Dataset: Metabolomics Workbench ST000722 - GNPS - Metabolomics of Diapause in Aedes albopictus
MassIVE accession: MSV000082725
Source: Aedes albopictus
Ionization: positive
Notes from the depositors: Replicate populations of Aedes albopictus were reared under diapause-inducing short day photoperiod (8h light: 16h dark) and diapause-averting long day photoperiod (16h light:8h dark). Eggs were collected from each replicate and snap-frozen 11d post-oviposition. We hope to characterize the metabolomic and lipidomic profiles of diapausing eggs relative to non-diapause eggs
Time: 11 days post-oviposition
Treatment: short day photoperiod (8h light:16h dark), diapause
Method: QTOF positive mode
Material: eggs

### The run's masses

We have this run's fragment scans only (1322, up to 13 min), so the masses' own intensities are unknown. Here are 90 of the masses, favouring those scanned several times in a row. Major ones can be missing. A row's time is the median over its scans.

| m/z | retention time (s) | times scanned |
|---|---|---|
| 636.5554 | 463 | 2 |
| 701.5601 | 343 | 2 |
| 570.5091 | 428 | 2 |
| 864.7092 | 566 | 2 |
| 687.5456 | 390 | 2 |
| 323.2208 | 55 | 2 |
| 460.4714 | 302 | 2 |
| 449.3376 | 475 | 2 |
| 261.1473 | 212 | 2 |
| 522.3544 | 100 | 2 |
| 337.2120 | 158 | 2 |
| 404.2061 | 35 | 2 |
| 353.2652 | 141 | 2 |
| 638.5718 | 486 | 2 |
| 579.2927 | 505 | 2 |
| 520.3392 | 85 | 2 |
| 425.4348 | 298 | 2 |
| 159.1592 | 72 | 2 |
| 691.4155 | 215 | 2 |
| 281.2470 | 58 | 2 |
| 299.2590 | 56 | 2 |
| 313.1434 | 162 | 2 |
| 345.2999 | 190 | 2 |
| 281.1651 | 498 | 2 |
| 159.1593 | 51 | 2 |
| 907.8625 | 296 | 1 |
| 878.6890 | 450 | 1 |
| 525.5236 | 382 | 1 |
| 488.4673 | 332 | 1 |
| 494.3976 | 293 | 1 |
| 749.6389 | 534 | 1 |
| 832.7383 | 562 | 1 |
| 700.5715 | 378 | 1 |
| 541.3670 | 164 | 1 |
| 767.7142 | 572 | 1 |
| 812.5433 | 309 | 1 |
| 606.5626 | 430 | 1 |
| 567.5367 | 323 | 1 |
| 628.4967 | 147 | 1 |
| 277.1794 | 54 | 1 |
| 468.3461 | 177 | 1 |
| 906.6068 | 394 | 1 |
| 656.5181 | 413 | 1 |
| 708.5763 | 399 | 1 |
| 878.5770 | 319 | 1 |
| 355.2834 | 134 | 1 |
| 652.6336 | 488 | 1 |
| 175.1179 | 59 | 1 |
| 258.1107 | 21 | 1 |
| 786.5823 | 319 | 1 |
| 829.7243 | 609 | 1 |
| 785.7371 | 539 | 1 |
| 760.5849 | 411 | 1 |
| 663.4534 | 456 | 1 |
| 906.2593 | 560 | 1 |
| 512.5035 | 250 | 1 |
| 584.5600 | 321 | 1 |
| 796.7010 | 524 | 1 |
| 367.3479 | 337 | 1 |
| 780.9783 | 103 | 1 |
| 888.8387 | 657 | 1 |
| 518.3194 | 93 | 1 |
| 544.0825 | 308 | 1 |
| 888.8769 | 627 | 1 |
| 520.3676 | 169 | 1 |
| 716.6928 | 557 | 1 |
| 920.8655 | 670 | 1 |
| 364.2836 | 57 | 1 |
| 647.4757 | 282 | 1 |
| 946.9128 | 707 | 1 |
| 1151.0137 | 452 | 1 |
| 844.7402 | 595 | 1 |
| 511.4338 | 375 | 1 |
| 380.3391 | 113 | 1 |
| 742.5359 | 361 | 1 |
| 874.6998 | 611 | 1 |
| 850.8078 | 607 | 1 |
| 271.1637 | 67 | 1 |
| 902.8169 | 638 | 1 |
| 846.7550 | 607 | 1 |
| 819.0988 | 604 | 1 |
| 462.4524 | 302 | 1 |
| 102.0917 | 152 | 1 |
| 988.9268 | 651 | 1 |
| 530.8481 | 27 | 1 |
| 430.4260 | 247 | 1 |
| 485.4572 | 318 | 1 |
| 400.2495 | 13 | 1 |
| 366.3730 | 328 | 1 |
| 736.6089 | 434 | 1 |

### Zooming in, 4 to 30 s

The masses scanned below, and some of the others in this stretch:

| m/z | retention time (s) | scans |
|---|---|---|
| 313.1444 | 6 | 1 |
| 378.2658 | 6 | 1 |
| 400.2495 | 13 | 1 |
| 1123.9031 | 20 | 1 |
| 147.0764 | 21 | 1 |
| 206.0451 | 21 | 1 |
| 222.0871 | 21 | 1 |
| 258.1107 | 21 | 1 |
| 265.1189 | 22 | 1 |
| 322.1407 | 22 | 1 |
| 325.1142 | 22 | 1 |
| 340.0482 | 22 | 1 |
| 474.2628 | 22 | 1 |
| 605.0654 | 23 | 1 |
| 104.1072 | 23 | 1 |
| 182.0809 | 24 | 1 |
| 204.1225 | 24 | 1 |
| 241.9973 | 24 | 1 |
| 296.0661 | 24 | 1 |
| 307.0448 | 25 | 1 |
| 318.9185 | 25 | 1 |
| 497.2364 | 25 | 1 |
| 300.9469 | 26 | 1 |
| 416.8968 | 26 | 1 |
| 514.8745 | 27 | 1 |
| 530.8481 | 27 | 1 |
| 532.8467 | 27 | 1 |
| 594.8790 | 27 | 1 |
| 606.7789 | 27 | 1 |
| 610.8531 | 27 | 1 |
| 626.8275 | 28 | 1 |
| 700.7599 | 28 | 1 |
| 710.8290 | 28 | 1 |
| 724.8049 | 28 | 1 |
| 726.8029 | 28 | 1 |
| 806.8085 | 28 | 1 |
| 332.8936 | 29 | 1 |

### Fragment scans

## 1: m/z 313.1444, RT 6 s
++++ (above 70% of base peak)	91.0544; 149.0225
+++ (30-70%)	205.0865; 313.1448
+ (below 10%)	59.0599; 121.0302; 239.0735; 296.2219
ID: Ion formula C19H21O4+; adduct and structure open. Possibly formed in the source.
Peak formulas, by exact mass:
- 91.0544: C7H7+
- 149.0225: C8H5O3+
- 205.0865: C12H13O3+
- 313.1448: precursor

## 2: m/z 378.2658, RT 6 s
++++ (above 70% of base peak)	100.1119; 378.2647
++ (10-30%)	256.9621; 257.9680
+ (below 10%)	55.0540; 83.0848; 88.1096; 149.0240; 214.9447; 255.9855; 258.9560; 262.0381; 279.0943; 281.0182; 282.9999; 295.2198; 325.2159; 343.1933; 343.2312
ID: C22H36NO4+; most likely C22H35NO4 as [M+H]+. No structure assigned.
Peak formulas, by exact mass:
- 83.0848: C6H11+
- 100.1119: C6H14N+
- 378.2647: precursor

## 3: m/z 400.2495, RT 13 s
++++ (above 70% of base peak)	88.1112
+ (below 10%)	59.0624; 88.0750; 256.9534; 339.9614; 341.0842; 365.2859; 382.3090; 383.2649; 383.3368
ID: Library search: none. Ranked ion formulas (unconfirmed): C24H34NO4+, score 0.35. Fragments with one fitting formula: 88.1112 C5H14N+, 88.0750 C4H10NO+.

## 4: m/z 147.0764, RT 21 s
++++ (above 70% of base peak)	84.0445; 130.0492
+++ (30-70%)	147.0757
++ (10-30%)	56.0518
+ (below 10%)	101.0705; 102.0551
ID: C5H10N2O3, seen as [M+H]+; assigned to Glutamine, NC(=O)CCC(N)C(=O)O.
Candidates for C5H10N2O3 [M+H]+, with the chance of each:
- 0.91 Glutamine, NC(=O)CCC(N)C(=O)O
- 0.09 something else
Peak formulas, by exact mass:
- 84.0445: C4H6NO+ loss of CH5NO2
- 130.0492: C5H8NO3+ loss of NH3
- 147.0757: precursor

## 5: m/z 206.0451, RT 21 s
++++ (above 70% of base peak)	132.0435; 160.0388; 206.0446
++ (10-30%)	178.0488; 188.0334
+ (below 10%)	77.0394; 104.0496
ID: C10H7NO4, seen as [M+H]+. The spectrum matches xanthurenic acid, Oc1cccc2c(=O)cc(C(=O)O)[nH]c12 (MSI level 2). Isomers are not excluded.
Peak formulas, by exact mass:
- 77.0394: C6H5+ phenyl
- 104.0496: C7H6N+
- 132.0435: C8H6NO+ loss of C2H2O3
- 160.0388: C9H6NO2+ loss of CH2O2
- 178.0488: C9H8NO3+ loss of CO
- 188.0334: C10H6NO3+ loss of H2O
- 206.0446: precursor

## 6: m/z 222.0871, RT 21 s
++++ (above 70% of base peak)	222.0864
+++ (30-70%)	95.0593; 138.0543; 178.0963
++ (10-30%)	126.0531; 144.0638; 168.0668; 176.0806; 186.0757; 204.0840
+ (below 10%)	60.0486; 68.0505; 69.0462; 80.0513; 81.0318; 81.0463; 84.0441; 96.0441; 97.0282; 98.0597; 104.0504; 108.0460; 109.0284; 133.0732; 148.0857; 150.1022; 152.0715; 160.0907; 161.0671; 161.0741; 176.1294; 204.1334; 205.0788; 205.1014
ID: C10H12N3O3+; most likely C10H11N3O3 as [M+H]+. No structure assigned.
Peak formulas, by exact mass:
- 84.0441: C4H6NO+
- 95.0593: C5H7N2+
- 96.0441: C5H6NO+
- 97.0282: C5H5O2+
- 98.0597: C5H8NO+
- 109.0284: C6H5O2+
- 138.0543: C7H8NO2+ loss of C3H4N2O
- 150.1022: C8H12N3+ loss of C2O3
- 176.0806: C9H10N3O+ loss of CH2O2
- 178.0963: C9H12N3O+ loss of CO2
- 222.0864: precursor

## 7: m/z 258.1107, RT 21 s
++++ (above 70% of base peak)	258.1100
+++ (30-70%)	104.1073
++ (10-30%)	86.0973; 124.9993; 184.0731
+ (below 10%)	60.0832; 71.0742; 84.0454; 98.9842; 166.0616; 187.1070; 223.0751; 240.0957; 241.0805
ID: Level 2: Glycero-3-phosphocholine | C8H20NO6P | [M+H]+ | C[N+](C)(C)CCOP(=O)([O-])OCC(O)CO.
Peak formulas, by exact mass:
- 86.0973: C5H12N+
- 98.9842: H4O4P+
- 104.1073: C5H14NO+
- 124.9993: C2H6O4P+
- 166.0616: C5H13NO3P+ loss of C3H8O3
- 184.0731: C5H15NO4P+ loss of C3H6O2
- 258.1100: precursor

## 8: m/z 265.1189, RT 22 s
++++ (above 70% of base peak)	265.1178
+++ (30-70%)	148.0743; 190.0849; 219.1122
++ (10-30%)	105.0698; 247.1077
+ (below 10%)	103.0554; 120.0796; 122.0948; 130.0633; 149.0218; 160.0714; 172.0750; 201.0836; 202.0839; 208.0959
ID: C13H17N2O4+; most likely C13H16N2O4 as [M+H]+. No structure assigned.
Candidates for C13H16N2O4 [M+H]+, with the chance of each:
- 0.22 O=C(O)CNC(=O)CC(=O)NCCc1ccccc1 (in silico)
- 0.78 something else
Peak formulas, by exact mass:
- 105.0698: C8H9+
- 190.0849: C11H12NO2+ loss of C2H5NO2
- 208.0959: C11H14NO3+ loss of C2H3NO
- 219.1122: C12H15N2O2+ loss of CH2O2
- 247.1077: C13H15N2O3+ loss of H2O
- 265.1178: precursor

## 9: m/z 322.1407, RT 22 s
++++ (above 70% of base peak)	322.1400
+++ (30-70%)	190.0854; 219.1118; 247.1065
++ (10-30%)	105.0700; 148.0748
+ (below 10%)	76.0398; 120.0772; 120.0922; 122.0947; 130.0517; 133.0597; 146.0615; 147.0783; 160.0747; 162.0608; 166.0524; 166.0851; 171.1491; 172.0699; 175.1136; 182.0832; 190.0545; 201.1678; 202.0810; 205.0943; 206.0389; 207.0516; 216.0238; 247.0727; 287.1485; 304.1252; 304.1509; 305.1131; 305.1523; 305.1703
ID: C15H20N3O5+; most likely C15H19N3O5 as [M+H]+. No structure assigned.
Peak formulas, by exact mass:
- 105.0700: C8H9+
- 133.0597: C4H9N2O3+
- 148.0748: C9H10NO+
- 190.0854: C11H12NO2+
- 219.1118: C12H15N2O2+
- 247.1065: C13H15N2O3+ loss of C2H5NO2
- 322.1400: precursor

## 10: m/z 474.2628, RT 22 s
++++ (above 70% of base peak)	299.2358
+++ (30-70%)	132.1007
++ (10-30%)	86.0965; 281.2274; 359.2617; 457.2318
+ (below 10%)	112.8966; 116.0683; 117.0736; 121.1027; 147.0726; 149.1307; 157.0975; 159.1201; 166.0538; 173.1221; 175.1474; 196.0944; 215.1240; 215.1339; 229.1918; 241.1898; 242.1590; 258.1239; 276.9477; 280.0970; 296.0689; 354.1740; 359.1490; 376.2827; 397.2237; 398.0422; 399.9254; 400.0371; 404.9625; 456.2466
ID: Ion formula probably C23H41NO7P+.
Peak formulas, by exact mass:
- 281.2274: C21H29+
- 299.2358: C21H31O+
- 376.2827: C23H38NO3+ loss of H3PO4
- 457.2318: C23H38O7P+ loss of NH3

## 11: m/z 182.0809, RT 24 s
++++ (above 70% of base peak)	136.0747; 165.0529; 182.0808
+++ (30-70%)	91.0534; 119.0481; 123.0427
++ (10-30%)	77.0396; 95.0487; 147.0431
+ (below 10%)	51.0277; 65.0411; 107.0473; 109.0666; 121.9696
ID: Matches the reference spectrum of Tyrosine. Formula C9H11NO3, ion [M+H]+, structure O=C(O)C(N)Cc1ccc(O)cc1.
Peak formulas, by exact mass:
- 91.0534: C7H7+ loss of C2H5NO3
- 95.0487: C6H7O+ loss of C3H5NO2
- 119.0481: C8H7O+ loss of CH5NO2
- 136.0747: C8H10NO+ loss of CH2O2
- 147.0431: C9H7O2+ loss of H2O + NH3
- 182.0808: precursor

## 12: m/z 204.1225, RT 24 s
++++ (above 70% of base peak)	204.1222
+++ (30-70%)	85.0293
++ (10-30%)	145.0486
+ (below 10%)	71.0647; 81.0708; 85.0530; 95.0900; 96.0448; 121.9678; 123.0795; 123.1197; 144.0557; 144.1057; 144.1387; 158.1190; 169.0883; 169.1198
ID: Ion formula C9H18NO4+; adduct and structure open.

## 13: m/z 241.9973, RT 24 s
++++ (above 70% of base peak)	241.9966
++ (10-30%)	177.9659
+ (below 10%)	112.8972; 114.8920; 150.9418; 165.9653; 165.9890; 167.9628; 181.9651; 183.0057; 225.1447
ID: Likely inorganic or metal-containing ion.

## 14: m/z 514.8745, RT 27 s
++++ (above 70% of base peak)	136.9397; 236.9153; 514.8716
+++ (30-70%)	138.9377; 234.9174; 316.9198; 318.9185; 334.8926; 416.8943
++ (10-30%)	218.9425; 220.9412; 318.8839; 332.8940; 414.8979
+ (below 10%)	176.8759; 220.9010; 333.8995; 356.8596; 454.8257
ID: Likely inorganic or metal-containing ion.

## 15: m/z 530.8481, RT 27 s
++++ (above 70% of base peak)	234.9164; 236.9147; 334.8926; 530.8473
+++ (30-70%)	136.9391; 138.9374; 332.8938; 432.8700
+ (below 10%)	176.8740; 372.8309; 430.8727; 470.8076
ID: Likely inorganic or metal-containing ion.

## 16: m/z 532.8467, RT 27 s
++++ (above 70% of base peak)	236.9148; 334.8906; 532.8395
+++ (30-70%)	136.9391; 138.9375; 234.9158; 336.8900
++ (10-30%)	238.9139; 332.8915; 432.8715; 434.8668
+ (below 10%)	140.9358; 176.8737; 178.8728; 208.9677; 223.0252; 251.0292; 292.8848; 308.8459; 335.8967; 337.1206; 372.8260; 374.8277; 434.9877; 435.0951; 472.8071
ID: Likely inorganic or metal-containing ion.

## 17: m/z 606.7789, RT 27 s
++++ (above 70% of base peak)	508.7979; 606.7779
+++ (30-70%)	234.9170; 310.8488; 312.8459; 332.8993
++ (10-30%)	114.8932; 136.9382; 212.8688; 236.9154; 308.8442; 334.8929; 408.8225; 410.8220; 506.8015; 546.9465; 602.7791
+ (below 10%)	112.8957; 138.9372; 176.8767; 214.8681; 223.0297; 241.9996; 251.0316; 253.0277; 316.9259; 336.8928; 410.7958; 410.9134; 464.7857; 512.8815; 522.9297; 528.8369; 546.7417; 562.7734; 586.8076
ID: Likely inorganic or metal-containing ion.

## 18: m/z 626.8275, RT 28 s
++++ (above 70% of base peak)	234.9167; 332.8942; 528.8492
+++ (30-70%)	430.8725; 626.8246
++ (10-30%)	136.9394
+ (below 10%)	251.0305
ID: Likely inorganic or metal-containing ion.

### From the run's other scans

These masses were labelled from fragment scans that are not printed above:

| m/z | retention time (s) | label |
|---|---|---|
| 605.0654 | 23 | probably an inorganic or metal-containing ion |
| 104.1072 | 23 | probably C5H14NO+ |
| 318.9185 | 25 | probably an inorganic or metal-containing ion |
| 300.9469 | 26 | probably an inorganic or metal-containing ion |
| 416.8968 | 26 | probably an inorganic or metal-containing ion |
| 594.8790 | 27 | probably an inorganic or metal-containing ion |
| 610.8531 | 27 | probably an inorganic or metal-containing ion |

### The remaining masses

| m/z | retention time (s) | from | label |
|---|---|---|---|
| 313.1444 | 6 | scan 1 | C19H21O4+ |
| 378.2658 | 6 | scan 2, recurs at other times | probably C22H35NO4 [M+H]+ (perhaps background, or a peak's tail) |
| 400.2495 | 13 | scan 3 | no label |
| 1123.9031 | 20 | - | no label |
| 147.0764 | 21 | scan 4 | Glutamine, C5H10N2O3 [M+H]+ |
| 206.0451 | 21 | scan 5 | putatively xanthurenic acid, C10H7NO4 [M+H]+ |
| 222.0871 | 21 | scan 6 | probably C10H11N3O3 [M+H]+ |
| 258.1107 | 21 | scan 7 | putatively Glycero-3-phosphocholine, C8H20NO6P [M+H]+ |
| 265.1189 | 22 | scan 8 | probably C13H16N2O4 [M+H]+ |
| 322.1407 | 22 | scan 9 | probably C15H19N3O5 [M+H]+ |
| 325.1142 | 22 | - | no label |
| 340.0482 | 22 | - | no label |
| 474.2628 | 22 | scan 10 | tentatively C23H41NO7P+ |
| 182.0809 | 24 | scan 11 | putatively Tyrosine, C9H11NO3 [M+H]+ |
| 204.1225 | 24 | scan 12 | probably C9H18NO4+ |
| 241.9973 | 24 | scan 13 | probably an inorganic or metal-containing ion |
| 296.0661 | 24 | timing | probably [M+K]+ of the molecule that gives 258.1107 (putatively Glycero-3-phosphocholine) |
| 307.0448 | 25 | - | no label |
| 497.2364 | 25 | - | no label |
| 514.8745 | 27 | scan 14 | probably an inorganic or metal-containing ion |
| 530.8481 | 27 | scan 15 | probably an inorganic or metal-containing ion |
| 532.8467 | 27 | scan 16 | probably an inorganic or metal-containing ion |
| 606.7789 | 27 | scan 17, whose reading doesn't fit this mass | no label |
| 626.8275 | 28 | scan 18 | probably an inorganic or metal-containing ion |
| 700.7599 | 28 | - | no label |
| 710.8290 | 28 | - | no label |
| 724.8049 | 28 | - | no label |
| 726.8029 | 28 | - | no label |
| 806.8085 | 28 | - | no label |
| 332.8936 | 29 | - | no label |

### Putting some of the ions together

- At 21 s, 2 masses probably come from one molecule, putatively Glycero-3-phosphocholine (C8H20NO6P): 258.1107 [M+H]+ and 296.0661 [M+K]+.